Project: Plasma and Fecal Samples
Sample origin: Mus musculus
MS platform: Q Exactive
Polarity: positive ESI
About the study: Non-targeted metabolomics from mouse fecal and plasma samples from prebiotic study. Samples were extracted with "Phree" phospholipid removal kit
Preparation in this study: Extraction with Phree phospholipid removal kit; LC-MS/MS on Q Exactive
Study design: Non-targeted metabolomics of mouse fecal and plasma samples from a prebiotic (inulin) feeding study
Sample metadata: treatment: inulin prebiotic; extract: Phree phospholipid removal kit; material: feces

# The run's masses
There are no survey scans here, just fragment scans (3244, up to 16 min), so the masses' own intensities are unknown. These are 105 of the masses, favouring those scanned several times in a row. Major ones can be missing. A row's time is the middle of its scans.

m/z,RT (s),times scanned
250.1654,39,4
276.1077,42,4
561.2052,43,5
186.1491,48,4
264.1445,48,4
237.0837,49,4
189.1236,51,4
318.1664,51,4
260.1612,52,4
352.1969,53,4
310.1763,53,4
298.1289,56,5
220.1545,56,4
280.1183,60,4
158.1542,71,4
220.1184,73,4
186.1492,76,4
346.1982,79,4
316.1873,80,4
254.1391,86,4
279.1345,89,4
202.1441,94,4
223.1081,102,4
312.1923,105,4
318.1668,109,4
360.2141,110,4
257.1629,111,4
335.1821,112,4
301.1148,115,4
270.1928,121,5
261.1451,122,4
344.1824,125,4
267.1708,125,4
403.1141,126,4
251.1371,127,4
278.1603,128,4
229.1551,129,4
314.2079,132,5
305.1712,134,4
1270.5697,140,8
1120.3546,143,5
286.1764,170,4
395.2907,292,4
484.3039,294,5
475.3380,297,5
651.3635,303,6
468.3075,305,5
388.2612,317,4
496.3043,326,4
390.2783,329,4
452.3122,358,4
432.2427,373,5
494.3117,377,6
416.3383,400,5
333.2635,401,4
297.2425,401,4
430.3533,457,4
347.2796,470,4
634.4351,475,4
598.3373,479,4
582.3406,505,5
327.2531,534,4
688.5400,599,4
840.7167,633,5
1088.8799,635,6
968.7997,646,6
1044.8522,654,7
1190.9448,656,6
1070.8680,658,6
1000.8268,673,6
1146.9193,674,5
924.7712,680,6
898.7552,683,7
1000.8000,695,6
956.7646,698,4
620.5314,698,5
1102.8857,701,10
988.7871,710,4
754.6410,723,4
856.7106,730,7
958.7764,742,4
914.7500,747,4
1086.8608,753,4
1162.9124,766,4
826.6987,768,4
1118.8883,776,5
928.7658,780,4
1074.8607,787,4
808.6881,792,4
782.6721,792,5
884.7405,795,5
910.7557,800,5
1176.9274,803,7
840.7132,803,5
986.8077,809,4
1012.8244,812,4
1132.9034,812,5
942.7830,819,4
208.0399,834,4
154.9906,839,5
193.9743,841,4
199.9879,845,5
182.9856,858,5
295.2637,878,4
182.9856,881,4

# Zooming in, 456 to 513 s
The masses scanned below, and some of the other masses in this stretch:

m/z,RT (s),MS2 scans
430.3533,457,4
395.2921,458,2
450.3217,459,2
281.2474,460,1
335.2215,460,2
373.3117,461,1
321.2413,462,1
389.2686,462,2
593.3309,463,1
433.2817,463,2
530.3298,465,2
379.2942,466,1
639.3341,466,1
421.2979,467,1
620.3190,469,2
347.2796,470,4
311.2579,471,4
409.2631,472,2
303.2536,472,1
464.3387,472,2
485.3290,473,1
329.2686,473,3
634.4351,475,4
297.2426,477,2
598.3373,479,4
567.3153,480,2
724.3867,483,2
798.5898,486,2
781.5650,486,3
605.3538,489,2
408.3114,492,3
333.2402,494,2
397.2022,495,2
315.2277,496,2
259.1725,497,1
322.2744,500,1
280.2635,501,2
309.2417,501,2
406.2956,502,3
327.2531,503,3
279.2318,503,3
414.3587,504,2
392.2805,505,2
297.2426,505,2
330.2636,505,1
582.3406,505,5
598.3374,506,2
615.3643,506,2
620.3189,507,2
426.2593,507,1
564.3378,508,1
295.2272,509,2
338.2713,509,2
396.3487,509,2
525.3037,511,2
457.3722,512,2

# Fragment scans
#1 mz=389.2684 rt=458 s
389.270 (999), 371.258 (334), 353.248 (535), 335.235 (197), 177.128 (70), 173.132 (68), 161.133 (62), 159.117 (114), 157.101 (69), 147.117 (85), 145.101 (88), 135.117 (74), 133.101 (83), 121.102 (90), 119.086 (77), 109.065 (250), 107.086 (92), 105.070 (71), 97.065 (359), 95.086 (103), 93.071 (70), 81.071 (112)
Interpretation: Tentatively 12beta-Hydroxy-3-oxochol-4-en-24-oic Acid, CC(CCC(=O)O)C1CCC2C3CCC4=CC(=O)CCC4(C)C3CC(O)C12C or a related isomer (C24H36O4, [M+H]+). Likely class: Steroids and steroid derivatives.
Peaks: 81.071 = C6H9+ | 93.071 = C7H9+ | 95.086 = C7H11+ | 97.065 = C6H9O+ | 105.070 = C8H9+ | 107.086 = C8H11+ | 109.065 = C7H9O+ | 119.086 = C9H11+ | 121.102 = C9H13+ | 133.101 = C10H13+ | 135.117 = C10H15+ | 145.101 = C11H13+ | 147.117 = C11H15+ | 157.101 = C12H13+ | 159.117 = C12H15+ | 161.133 = C12H17+ | 173.132 = C13H17+ | 177.128 = C12H17O+ | 353.248 = C24H33O2+ (loss of 2 H2O) | 371.258 = C24H35O3+ (loss of H2O) | 389.270 = C24H37O4+ (precursor)
Structure candidates for C24H36O4 [M+H]+, most likely first: 12beta-Hydroxy-3-oxochol-4-en-24-oic Acid, CC(CCC(=O)O)C1CCC2C3CCC4=CC(=O)CCC4(C)C3CC(O)C12C (0.34) | 7alpha-hydroxy-3-oxochol-4-en-24-oate, CC(CCC(=O)O)C1CCC2C3C(O)CC4=CC(=O)CCC4(C)C3CCC12C (0.09) | CC(CCC(=O)O)C1CCC2C3CCC4=CC(=O)CCC4(C)C3(O)CCC12C (0.06) | 6beta-Hydroxy-3-oxochol-4-en-24-oic Acid, CC(CCC(=O)O)C1CCC2C3CC(O)C4=CC(=O)CCC4(C)C3CCC12C (0.06) | something else (0.45)

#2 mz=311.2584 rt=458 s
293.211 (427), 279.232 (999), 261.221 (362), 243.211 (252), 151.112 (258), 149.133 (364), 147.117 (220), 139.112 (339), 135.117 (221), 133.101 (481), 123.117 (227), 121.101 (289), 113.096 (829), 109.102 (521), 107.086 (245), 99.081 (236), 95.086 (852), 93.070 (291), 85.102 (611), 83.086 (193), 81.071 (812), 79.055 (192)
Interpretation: Composition C19H35O3+; not identified further.
Peaks: 79.055 = C6H7+ | 81.071 = C6H9+ | 83.086 = C6H11+ | 85.102 = C6H13+ | 93.070 = C7H9+ | 95.086 = C7H11+ | 99.081 = C6H11O+ | 107.086 = C8H11+ | 109.102 = C8H13+ | 113.096 = C7H13O+ | 121.101 = C9H13+ | 123.117 = C9H15+ | 133.101 = C10H13+ | 135.117 = C10H15+ | 139.112 = C9H15O+ | 147.117 = C11H15+ | 149.133 = C11H17+ | 151.112 = C10H15O+ | 243.211 = C18H27+ | 261.221 = C18H29O+ | 279.232 = C18H31O2+ (loss of CH4O)

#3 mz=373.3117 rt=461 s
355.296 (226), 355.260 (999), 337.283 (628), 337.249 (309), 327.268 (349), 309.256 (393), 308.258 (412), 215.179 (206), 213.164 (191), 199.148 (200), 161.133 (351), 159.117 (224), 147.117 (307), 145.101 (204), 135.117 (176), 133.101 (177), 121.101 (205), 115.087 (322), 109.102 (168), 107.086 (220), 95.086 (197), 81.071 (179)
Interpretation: Tentative composition C25H41O2+.
Peaks: 81.071 = C6H9+ | 95.086 = C7H11+ | 107.086 = C8H11+ | 109.102 = C8H13+ | 121.101 = C9H13+ | 133.101 = C10H13+ | 135.117 = C10H15+ | 145.101 = C11H13+ | 147.117 = C11H15+ | 159.117 = C12H15+ | 161.133 = C12H17+ | 199.148 = C15H19+ | 213.164 = C16H21+ | 215.179 = C16H23+ | 327.268 = C23H35O+ (loss of C2H6O)

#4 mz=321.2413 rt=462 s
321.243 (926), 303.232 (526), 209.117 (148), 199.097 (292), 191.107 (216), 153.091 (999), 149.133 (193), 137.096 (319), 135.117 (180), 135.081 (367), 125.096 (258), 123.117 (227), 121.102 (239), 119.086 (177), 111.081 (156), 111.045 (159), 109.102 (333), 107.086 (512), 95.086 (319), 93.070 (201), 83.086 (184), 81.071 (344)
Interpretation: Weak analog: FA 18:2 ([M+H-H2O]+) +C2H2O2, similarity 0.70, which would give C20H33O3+. Formula candidates: C20H33O3+ 0.88. Assuming C20H33O3+: fragments: 303.232 C20H31O2+, 209.117 C12H17O3+, 191.107 C12H15O2+, 153.091 C9H13O2+, 149.133 C11H17+, 137.096 C9H13O+, 135.117 C10H15+, 135.081 C9H11O+, 125.096 C8H13O+, 123.117 C9H15+, 121.102 C9H13+, 119.086 C9H11+, 111.081 C7H11O+, 111.045 C6H7O2+, 109.102 C8H13+, 107.086 C8H11+, 95.086 C7H11+, 93.070 C7H9+, 83.086 C6H11+, 81.071 C6H9+. Mass differences fit H2O to 303.232.

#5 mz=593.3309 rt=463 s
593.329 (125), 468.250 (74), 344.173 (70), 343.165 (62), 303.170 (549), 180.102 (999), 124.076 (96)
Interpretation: [M+H]+ of C33H44N4O6; best candidate, uncertain: Urobilinogen, CCC1=C(C)C(Cc2[nH]c(Cc3[nH]c(CC4NC(=O)C(C)=C4CC)c(C)c3CCC(=O)O)c(CCC(=O)O)c2C)NC1=O. Likely class: Tetrapyrroles and derivatives.
Peaks: 124.076 = C7H10NO+ | 180.102 = C10H14NO2+ | 303.170 = C17H23N2O3+ | 343.165 = C19H23N2O4+ | 468.250 = C26H34N3O5+ | 593.329 = C33H45N4O6+ (precursor)
Structure candidates for C33H44N4O6 [M+H]+, most likely first: Urobilinogen, CCC1=C(C)C(Cc2[nH]c(Cc3[nH]c(CC4NC(=O)C(C)=C4CC)c(C)c3CCC(=O)O)c(CCC(=O)O)c2C)NC1=O (0.70) | CCC1=C(C)C(Cc2[nH]c(Cc3[nH]c(CC4NC(=O)C(CC)=C4C)c(C)c3CCC(=O)O)c(CCC(=O)O)c2C)NC1=O (0.06) | something else (0.24)

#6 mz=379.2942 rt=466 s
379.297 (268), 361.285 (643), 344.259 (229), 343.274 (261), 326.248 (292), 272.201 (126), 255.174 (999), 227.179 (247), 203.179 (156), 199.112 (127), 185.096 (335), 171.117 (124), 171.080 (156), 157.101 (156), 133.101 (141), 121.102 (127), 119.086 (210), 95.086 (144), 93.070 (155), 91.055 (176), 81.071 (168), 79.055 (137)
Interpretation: C22H39N2O3+; most likely C22H38N2O3 as [M+H]+. No structure assigned.
Peaks: 79.055 = C6H7+ | 81.071 = C6H9+ | 91.055 = C7H7+ | 93.070 = C7H9+ | 95.086 = C7H11+ | 119.086 = C9H11+ | 121.102 = C9H13+ | 133.101 = C10H13+ | 157.101 = C12H13+ | 171.080 = C12H11O+ | 171.117 = C13H15+ | 185.096 = C13H13O+ | 199.112 = C14H15O+ | 203.179 = C15H23+ | 326.248 = C22H32NO+ (loss of 2 H2O + NH3) | 343.274 = C22H35N2O+ (loss of 2 H2O) | 344.259 = C22H34NO2+ (loss of H2O + NH3) | 361.285 = C22H37N2O2+ (loss of H2O) | 379.297 = C22H39N2O3+ (precursor)

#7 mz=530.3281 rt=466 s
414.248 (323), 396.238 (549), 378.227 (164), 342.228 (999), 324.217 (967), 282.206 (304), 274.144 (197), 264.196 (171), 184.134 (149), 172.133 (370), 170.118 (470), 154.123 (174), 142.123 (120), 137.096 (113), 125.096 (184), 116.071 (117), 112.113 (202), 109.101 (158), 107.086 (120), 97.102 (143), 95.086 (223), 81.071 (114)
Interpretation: Low-mass fragments fit 154.123 C9H16NO+, 142.123 C8H16NO+, 137.096 C9H13O+, 125.096 C8H13O+, 116.071 C5H10NO2+, 112.113 C7H14N+, 109.101 C8H13+, 107.086 C8H11+, 97.102 C7H13+, 95.086 C7H11+, 81.071 C6H9+.

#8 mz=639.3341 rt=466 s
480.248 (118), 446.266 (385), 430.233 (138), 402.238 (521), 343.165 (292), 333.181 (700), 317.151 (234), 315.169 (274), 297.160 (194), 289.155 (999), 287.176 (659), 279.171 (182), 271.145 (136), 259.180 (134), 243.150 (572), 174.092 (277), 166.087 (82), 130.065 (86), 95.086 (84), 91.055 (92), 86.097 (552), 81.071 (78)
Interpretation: Formula candidates: C28H51N2O14+ 0.11. Low-mass fragments fit 130.065 C9H8N+, 95.086 C7H11+, 91.055 C7H7+, 86.097 C5H12N+, 81.071 C6H9+.

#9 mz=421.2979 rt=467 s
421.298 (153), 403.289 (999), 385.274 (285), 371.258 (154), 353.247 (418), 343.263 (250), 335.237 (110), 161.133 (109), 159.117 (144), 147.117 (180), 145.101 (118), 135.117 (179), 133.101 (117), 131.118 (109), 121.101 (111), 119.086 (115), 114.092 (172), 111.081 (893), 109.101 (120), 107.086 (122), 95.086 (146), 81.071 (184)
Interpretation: Formula candidates: C24H42N2O2P+ 0.14. Mass differences fit H2O to 403.289. Low-mass fragments fit 161.133 C12H17+, 159.117 C12H15+, 147.117 C11H15+, 145.101 C11H13+, 135.117 C10H15+, 133.101 C10H13+, 131.118 C6H15N2O+, 121.101 C9H13+, 119.086 C9H11+, 114.092 C6H12NO+, 111.081 C7H11O+, 109.101 C8H13+, 107.086 C8H11+, 95.086 C7H11+, 81.071 C6H9+.

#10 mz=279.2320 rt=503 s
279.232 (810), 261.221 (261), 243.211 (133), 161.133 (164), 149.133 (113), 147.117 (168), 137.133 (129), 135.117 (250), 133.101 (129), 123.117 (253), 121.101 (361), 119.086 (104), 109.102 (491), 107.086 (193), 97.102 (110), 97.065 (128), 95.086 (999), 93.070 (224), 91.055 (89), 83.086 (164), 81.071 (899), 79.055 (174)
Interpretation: Composition C18H31O2+; not identified further. Likely class: Fatty Acyls.
Peaks: 79.055 = C6H7+ | 81.071 = C6H9+ | 83.086 = C6H11+ | 91.055 = C7H7+ | 93.070 = C7H9+ | 95.086 = C7H11+ | 97.065 = C6H9O+ | 97.102 = C7H13+ | 107.086 = C8H11+ | 109.102 = C8H13+ | 119.086 = C9H11+ | 121.101 = C9H13+ | 123.117 = C9H15+ | 133.101 = C10H13+ | 135.117 = C10H15+ | 137.133 = C10H17+ | 147.117 = C11H15+ | 149.133 = C11H17+ | 161.133 = C12H17+ | 243.211 = C18H27+ (loss of 2 H2O) | 261.221 = C18H29O+ (loss of H2O) | 279.232 = C18H31O2+ (precursor)

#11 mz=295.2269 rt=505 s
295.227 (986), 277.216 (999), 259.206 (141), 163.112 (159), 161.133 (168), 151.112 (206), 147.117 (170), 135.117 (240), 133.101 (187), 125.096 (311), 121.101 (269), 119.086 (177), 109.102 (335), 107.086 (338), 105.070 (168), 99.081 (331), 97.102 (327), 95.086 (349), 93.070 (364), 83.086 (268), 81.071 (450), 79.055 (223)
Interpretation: Composition C18H31O3+; not identified further.
Peaks: 79.055 = C6H7+ | 81.071 = C6H9+ | 83.086 = C6H11+ | 93.070 = C7H9+ | 95.086 = C7H11+ | 97.102 = C7H13+ | 99.081 = C6H11O+ | 105.070 = C8H9+ | 107.086 = C8H11+ | 109.102 = C8H13+ | 119.086 = C9H11+ | 121.101 = C9H13+ | 125.096 = C8H13O+ | 133.101 = C10H13+ | 135.117 = C10H15+ | 147.117 = C11H15+ | 151.112 = C10H15O+ | 161.133 = C12H17+ | 163.112 = C11H15O+ | 259.206 = C18H27O+ (loss of 2 H2O) | 277.216 = C18H29O2+ (loss of H2O) | 295.227 = C18H31O3+ (precursor)

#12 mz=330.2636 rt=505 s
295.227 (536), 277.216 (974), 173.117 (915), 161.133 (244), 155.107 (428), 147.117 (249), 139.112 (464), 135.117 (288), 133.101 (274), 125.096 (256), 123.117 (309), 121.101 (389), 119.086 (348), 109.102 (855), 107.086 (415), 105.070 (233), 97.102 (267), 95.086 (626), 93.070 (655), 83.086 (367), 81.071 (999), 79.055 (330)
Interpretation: C18H36NO4+; most likely C18H32O4 as [M+NH4]+. No structure assigned.
Peaks: 79.055 = C6H7+ | 81.071 = C6H9+ | 83.086 = C6H11+ | 93.070 = C7H9+ | 95.086 = C7H11+ | 97.102 = C7H13+ | 105.070 = C8H9+ | 107.086 = C8H11+ | 109.102 = C8H13+ | 119.086 = C9H11+ | 121.101 = C9H13+ | 123.117 = C9H15+ | 125.096 = C8H13O+ | 133.101 = C10H13+ | 135.117 = C10H15+ | 139.112 = C9H15O+ | 147.117 = C11H15+ | 155.107 = C9H15O2+ | 161.133 = C12H17+ | 173.117 = C9H17O3+ | 277.216 = C18H29O2+ (loss of 2 H2O + NH3) | 295.227 = C18H31O3+ (loss of H2O + NH3)

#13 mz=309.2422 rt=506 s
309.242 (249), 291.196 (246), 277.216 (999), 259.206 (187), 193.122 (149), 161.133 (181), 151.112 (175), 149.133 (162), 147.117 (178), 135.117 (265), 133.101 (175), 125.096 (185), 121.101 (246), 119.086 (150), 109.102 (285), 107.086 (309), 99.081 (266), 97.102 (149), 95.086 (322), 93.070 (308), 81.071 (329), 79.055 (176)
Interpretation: Composition C19H33O3+; not identified further. Likely class: Fatty Acyls.
Peaks: 79.055 = C6H7+ | 81.071 = C6H9+ | 93.070 = C7H9+ | 95.086 = C7H11+ | 97.102 = C7H13+ | 99.081 = C6H11O+ | 107.086 = C8H11+ | 109.102 = C8H13+ | 119.086 = C9H11+ | 121.101 = C9H13+ | 125.096 = C8H13O+ | 133.101 = C10H13+ | 135.117 = C10H15+ | 147.117 = C11H15+ | 149.133 = C11H17+ | 151.112 = C10H15O+ | 161.133 = C12H17+ | 193.122 = C12H17O2+ | 259.206 = C18H27O+ | 277.216 = C18H29O2+ (loss of CH4O) | 309.242 = C19H33O3+ (precursor)

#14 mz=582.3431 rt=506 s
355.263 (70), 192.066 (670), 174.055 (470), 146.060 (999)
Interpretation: C34H48NO7+; most likely C34H47NO7 as [M+H]+. No structure assigned. Likely class: Steroids and steroid derivatives.
Peaks: 146.060 = C9H8NO+ | 174.055 = C10H8NO2+ | 192.066 = C10H10NO3+ | 355.263 = C24H35O2+
Structure candidates for C34H47NO7 [M+H]+, most likely first: CC(CCC(=O)O)C1CCC2C3C(O)CC4CC(OC(=O)CC5C(=O)Nc6ccccc65)CCC4(C)C3CC(O)C12C (in silico) (0.17) | something else (0.83)

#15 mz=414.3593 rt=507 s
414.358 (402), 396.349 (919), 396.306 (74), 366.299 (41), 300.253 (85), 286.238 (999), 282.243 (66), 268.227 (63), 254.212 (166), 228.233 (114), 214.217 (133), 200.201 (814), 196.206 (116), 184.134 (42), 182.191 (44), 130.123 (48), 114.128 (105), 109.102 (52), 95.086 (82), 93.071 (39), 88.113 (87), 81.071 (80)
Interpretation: Formula only (level 4): ion C24H48NO4+; adduct uncertain.
Peaks: 81.071 = C6H9+ | 88.113 = C5H14N+ | 95.086 = C7H11+ | 109.102 = C8H13+ | 114.128 = C7H16N+ | 130.123 = C7H16NO+ | 182.191 = C12H24N+ | 184.134 = C10H18NO2+ | 196.206 = C13H26N+ | 200.201 = C12H26NO+ | 214.217 = C13H28NO+ | 228.233 = C14H30NO+ | 254.212 = C15H28NO2+ | 268.227 = C16H30NO2+ | 282.243 = C17H32NO2+ | 286.238 = C16H32NO3+ | 300.253 = C17H34NO3+ | 366.299 = C22H40NO3+ | 396.349 = C24H46NO3+ (loss of H2O) | 414.358 = C24H48NO4+ (precursor)

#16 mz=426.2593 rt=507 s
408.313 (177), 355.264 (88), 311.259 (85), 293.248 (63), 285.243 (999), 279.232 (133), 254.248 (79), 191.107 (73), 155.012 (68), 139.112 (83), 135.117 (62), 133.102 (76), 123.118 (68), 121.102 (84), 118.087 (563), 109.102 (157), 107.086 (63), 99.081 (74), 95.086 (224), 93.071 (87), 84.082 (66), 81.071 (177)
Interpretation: Fragments are those of a lysophosphatidylethanolamine. Mass fits LPE 14:0, C19H40NO7P, as [M+H]+.
Peaks: 81.071 = C6H9+ | 84.082 = C5H10N+ | 93.071 = C7H9+ | 95.086 = C7H11+ | 99.081 = C6H11O+ | 107.086 = C8H11+ | 109.102 = C8H13+ | 118.087 = C5H12NO2+ | 121.102 = C9H13+ | 123.118 = C9H15+ | 133.102 = C10H13+ | 135.117 = C10H15+ | 139.112 = C9H15O+ | 155.012 = C3H8O5P+ | 191.107 = C12H15O2+ | 254.248 = C16H32NO+ | 279.232 = C18H31O2+ | 285.243 = C17H33O3+

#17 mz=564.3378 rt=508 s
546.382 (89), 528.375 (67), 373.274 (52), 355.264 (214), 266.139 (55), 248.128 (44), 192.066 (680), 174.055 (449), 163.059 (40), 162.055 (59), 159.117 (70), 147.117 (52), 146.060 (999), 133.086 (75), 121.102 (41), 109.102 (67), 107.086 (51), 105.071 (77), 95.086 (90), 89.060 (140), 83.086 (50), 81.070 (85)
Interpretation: Low-mass fragments fit 159.117 C12H15+, 147.117 C11H15+, 133.086 C6H13O3+, 109.102 C8H13+, 107.086 C8H11+, 105.071 C8H9+, 95.086 C7H11+, 89.060 C4H9O2+, 83.086 C6H11+, 81.070 C6H9+.

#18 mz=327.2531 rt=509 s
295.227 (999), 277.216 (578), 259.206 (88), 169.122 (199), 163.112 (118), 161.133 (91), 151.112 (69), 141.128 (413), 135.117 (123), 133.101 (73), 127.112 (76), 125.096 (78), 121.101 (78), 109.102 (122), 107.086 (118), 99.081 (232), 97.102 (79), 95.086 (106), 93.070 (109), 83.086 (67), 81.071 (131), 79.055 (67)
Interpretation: C19H35O4+; most likely C19H34O4 as [M+H]+. No structure assigned. Likely class: Fatty Acyls.
Peaks: 79.055 = C6H7+ | 81.071 = C6H9+ | 83.086 = C6H11+ | 93.070 = C7H9+ | 95.086 = C7H11+ | 97.102 = C7H13+ | 99.081 = C6H11O+ | 107.086 = C8H11+ | 109.102 = C8H13+ | 121.101 = C9H13+ | 125.096 = C8H13O+ | 127.112 = C8H15O+ | 133.101 = C10H13+ | 135.117 = C10H15+ | 141.128 = C9H17O+ | 151.112 = C10H15O+ | 161.133 = C12H17+ | 163.112 = C11H15O+ | 169.122 = C10H17O2+ | 259.206 = C18H27O+ | 277.216 = C18H29O2+ | 295.227 = C18H31O3+ (loss of CH4O)
Structure candidates for C19H34O4 [M+H]+, most likely first: CCCCCC(=O)CCCC(=O)CCCCCCCC(=O)OC (in silico) (0.09) | methyl 9,12-dioxooctadecanoate, CCCCCCC(=O)CCC(=O)CCCCCCCC(=O)OC (0.07) | something else (0.84)

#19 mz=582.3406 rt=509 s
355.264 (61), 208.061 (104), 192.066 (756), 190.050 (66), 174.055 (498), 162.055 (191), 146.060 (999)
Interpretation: C34H48NO7+; most likely C34H47NO7 as [M+H]+. No structure assigned. Likely class: Steroids and steroid derivatives.
Peaks: 146.060 = C9H8NO+ | 162.055 = C9H8NO2+ | 174.055 = C10H8NO2+ | 190.050 = C10H8NO3+ | 192.066 = C10H10NO3+ | 208.061 = C10H10NO4+ | 355.264 = C24H35O2+
Structure candidates for C34H47NO7 [M+H]+, most likely first: CC(CCC(=O)O)C1CCC2C3C(O)CC4CC(OC(=O)CC5C(=O)Nc6ccccc65)CCC4(C)C3CC(O)C12C (in silico) (0.17) | something else (0.83)

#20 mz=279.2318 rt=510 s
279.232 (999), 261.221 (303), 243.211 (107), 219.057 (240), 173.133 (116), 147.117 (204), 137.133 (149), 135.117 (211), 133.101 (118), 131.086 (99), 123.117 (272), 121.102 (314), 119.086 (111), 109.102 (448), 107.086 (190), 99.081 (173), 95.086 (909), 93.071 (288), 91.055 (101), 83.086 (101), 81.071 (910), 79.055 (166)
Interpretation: Composition C18H31O2+; not identified further. Likely class: Fatty Acyls.
Peaks: 79.055 = C6H7+ | 81.071 = C6H9+ | 83.086 = C6H11+ | 91.055 = C7H7+ | 93.071 = C7H9+ | 95.086 = C7H11+ | 99.081 = C6H11O+ | 107.086 = C8H11+ | 109.102 = C8H13+ | 119.086 = C9H11+ | 121.102 = C9H13+ | 123.117 = C9H15+ | 131.086 = C10H11+ | 133.101 = C10H13+ | 135.117 = C10H15+ | 137.133 = C10H17+ | 147.117 = C11H15+ | 243.211 = C18H27+ (loss of 2 H2O) | 261.221 = C18H29O+ (loss of H2O) | 279.232 = C18H31O2+ (precursor)

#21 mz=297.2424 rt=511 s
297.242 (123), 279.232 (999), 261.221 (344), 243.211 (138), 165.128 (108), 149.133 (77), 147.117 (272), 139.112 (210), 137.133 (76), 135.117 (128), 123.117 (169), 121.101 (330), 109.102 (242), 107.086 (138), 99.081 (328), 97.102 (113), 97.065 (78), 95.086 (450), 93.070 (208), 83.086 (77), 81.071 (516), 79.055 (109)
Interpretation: Composition C18H33O3+; not identified further.
Peaks: 79.055 = C6H7+ | 81.071 = C6H9+ | 83.086 = C6H11+ | 93.070 = C7H9+ | 95.086 = C7H11+ | 97.065 = C6H9O+ | 97.102 = C7H13+ | 99.081 = C6H11O+ | 107.086 = C8H11+ | 109.102 = C8H13+ | 121.101 = C9H13+ | 123.117 = C9H15+ | 135.117 = C10H15+ | 137.133 = C10H17+ | 139.112 = C9H15O+ | 147.117 = C11H15+ | 149.133 = C11H17+ | 165.128 = C11H17O+ | 243.211 = C18H27+ (loss of 3 H2O) | 261.221 = C18H29O+ (loss of 2 H2O) | 279.232 = C18H31O2+ (loss of H2O) | 297.242 = C18H33O3+ (precursor)

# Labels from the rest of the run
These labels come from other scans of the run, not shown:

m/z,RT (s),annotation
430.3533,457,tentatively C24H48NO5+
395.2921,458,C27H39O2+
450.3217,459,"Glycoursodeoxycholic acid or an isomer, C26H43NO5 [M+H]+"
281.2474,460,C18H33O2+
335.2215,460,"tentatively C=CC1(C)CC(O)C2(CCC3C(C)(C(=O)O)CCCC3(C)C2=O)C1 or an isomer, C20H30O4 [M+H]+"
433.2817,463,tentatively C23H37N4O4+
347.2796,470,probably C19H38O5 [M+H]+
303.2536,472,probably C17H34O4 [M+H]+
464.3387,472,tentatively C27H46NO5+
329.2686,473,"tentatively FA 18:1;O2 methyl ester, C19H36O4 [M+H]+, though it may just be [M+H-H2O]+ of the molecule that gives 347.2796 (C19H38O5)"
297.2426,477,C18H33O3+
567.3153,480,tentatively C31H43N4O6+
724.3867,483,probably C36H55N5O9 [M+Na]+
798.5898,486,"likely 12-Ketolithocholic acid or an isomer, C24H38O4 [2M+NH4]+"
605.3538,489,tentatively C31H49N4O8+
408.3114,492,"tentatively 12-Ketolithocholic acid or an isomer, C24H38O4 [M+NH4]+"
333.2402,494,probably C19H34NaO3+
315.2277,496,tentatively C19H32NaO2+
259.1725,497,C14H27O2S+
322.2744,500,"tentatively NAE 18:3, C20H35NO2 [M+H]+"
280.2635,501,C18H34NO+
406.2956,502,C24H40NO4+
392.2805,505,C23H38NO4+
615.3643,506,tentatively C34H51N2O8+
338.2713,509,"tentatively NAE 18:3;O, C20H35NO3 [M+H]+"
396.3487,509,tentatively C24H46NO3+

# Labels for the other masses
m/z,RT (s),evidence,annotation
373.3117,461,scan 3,tentatively C25H41O2+
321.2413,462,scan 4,unknown
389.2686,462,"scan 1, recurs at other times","tentatively 12beta-Hydroxy-3-oxochol-4-en-24-oic Acid or an isomer, C24H36O4 [M+H]+ (perhaps background, or a peak's tail)"
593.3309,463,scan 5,"tentatively Urobilinogen, C33H44N4O6 [M+H]+"
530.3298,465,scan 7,unknown
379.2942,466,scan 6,probably C22H38N2O3 [M+H]+
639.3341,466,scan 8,unknown
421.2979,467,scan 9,unknown
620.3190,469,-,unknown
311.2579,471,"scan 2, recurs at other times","C19H35O3+ (perhaps background, or a peak's tail)"
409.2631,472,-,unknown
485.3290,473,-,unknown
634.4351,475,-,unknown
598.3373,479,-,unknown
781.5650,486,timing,probably [2M+H]+ of the molecule that gives 798.5898 (likely 12-Ketolithocholic acid or an isomer)
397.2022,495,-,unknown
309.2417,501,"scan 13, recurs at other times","C19H33O3+ (perhaps background, or a peak's tail)"
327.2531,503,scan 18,probably C19H34O4 [M+H]+
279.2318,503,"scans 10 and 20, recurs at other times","C18H31O2+ (perhaps background, or a peak's tail)"
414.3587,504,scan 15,C24H48NO4+
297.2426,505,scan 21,C18H33O3+
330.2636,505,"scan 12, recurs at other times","probably C18H32O4 [M+NH4]+ (perhaps background, or a peak's tail)"
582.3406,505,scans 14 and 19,probably C34H47NO7 [M+H]+
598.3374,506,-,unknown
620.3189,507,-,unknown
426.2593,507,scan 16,"LPE 14:0, C19H40NO7P [M+H]+"
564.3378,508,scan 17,unknown
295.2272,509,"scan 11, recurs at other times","C18H31O3+ (perhaps background, or a peak's tail)"
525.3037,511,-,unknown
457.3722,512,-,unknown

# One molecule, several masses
- At 486 s, 2 masses probably come from one molecule, likely 12-Ketolithocholic acid or an isomer (C24H38O4): 798.5898 [2M+NH4]+ and 781.5650 [2M+H]+.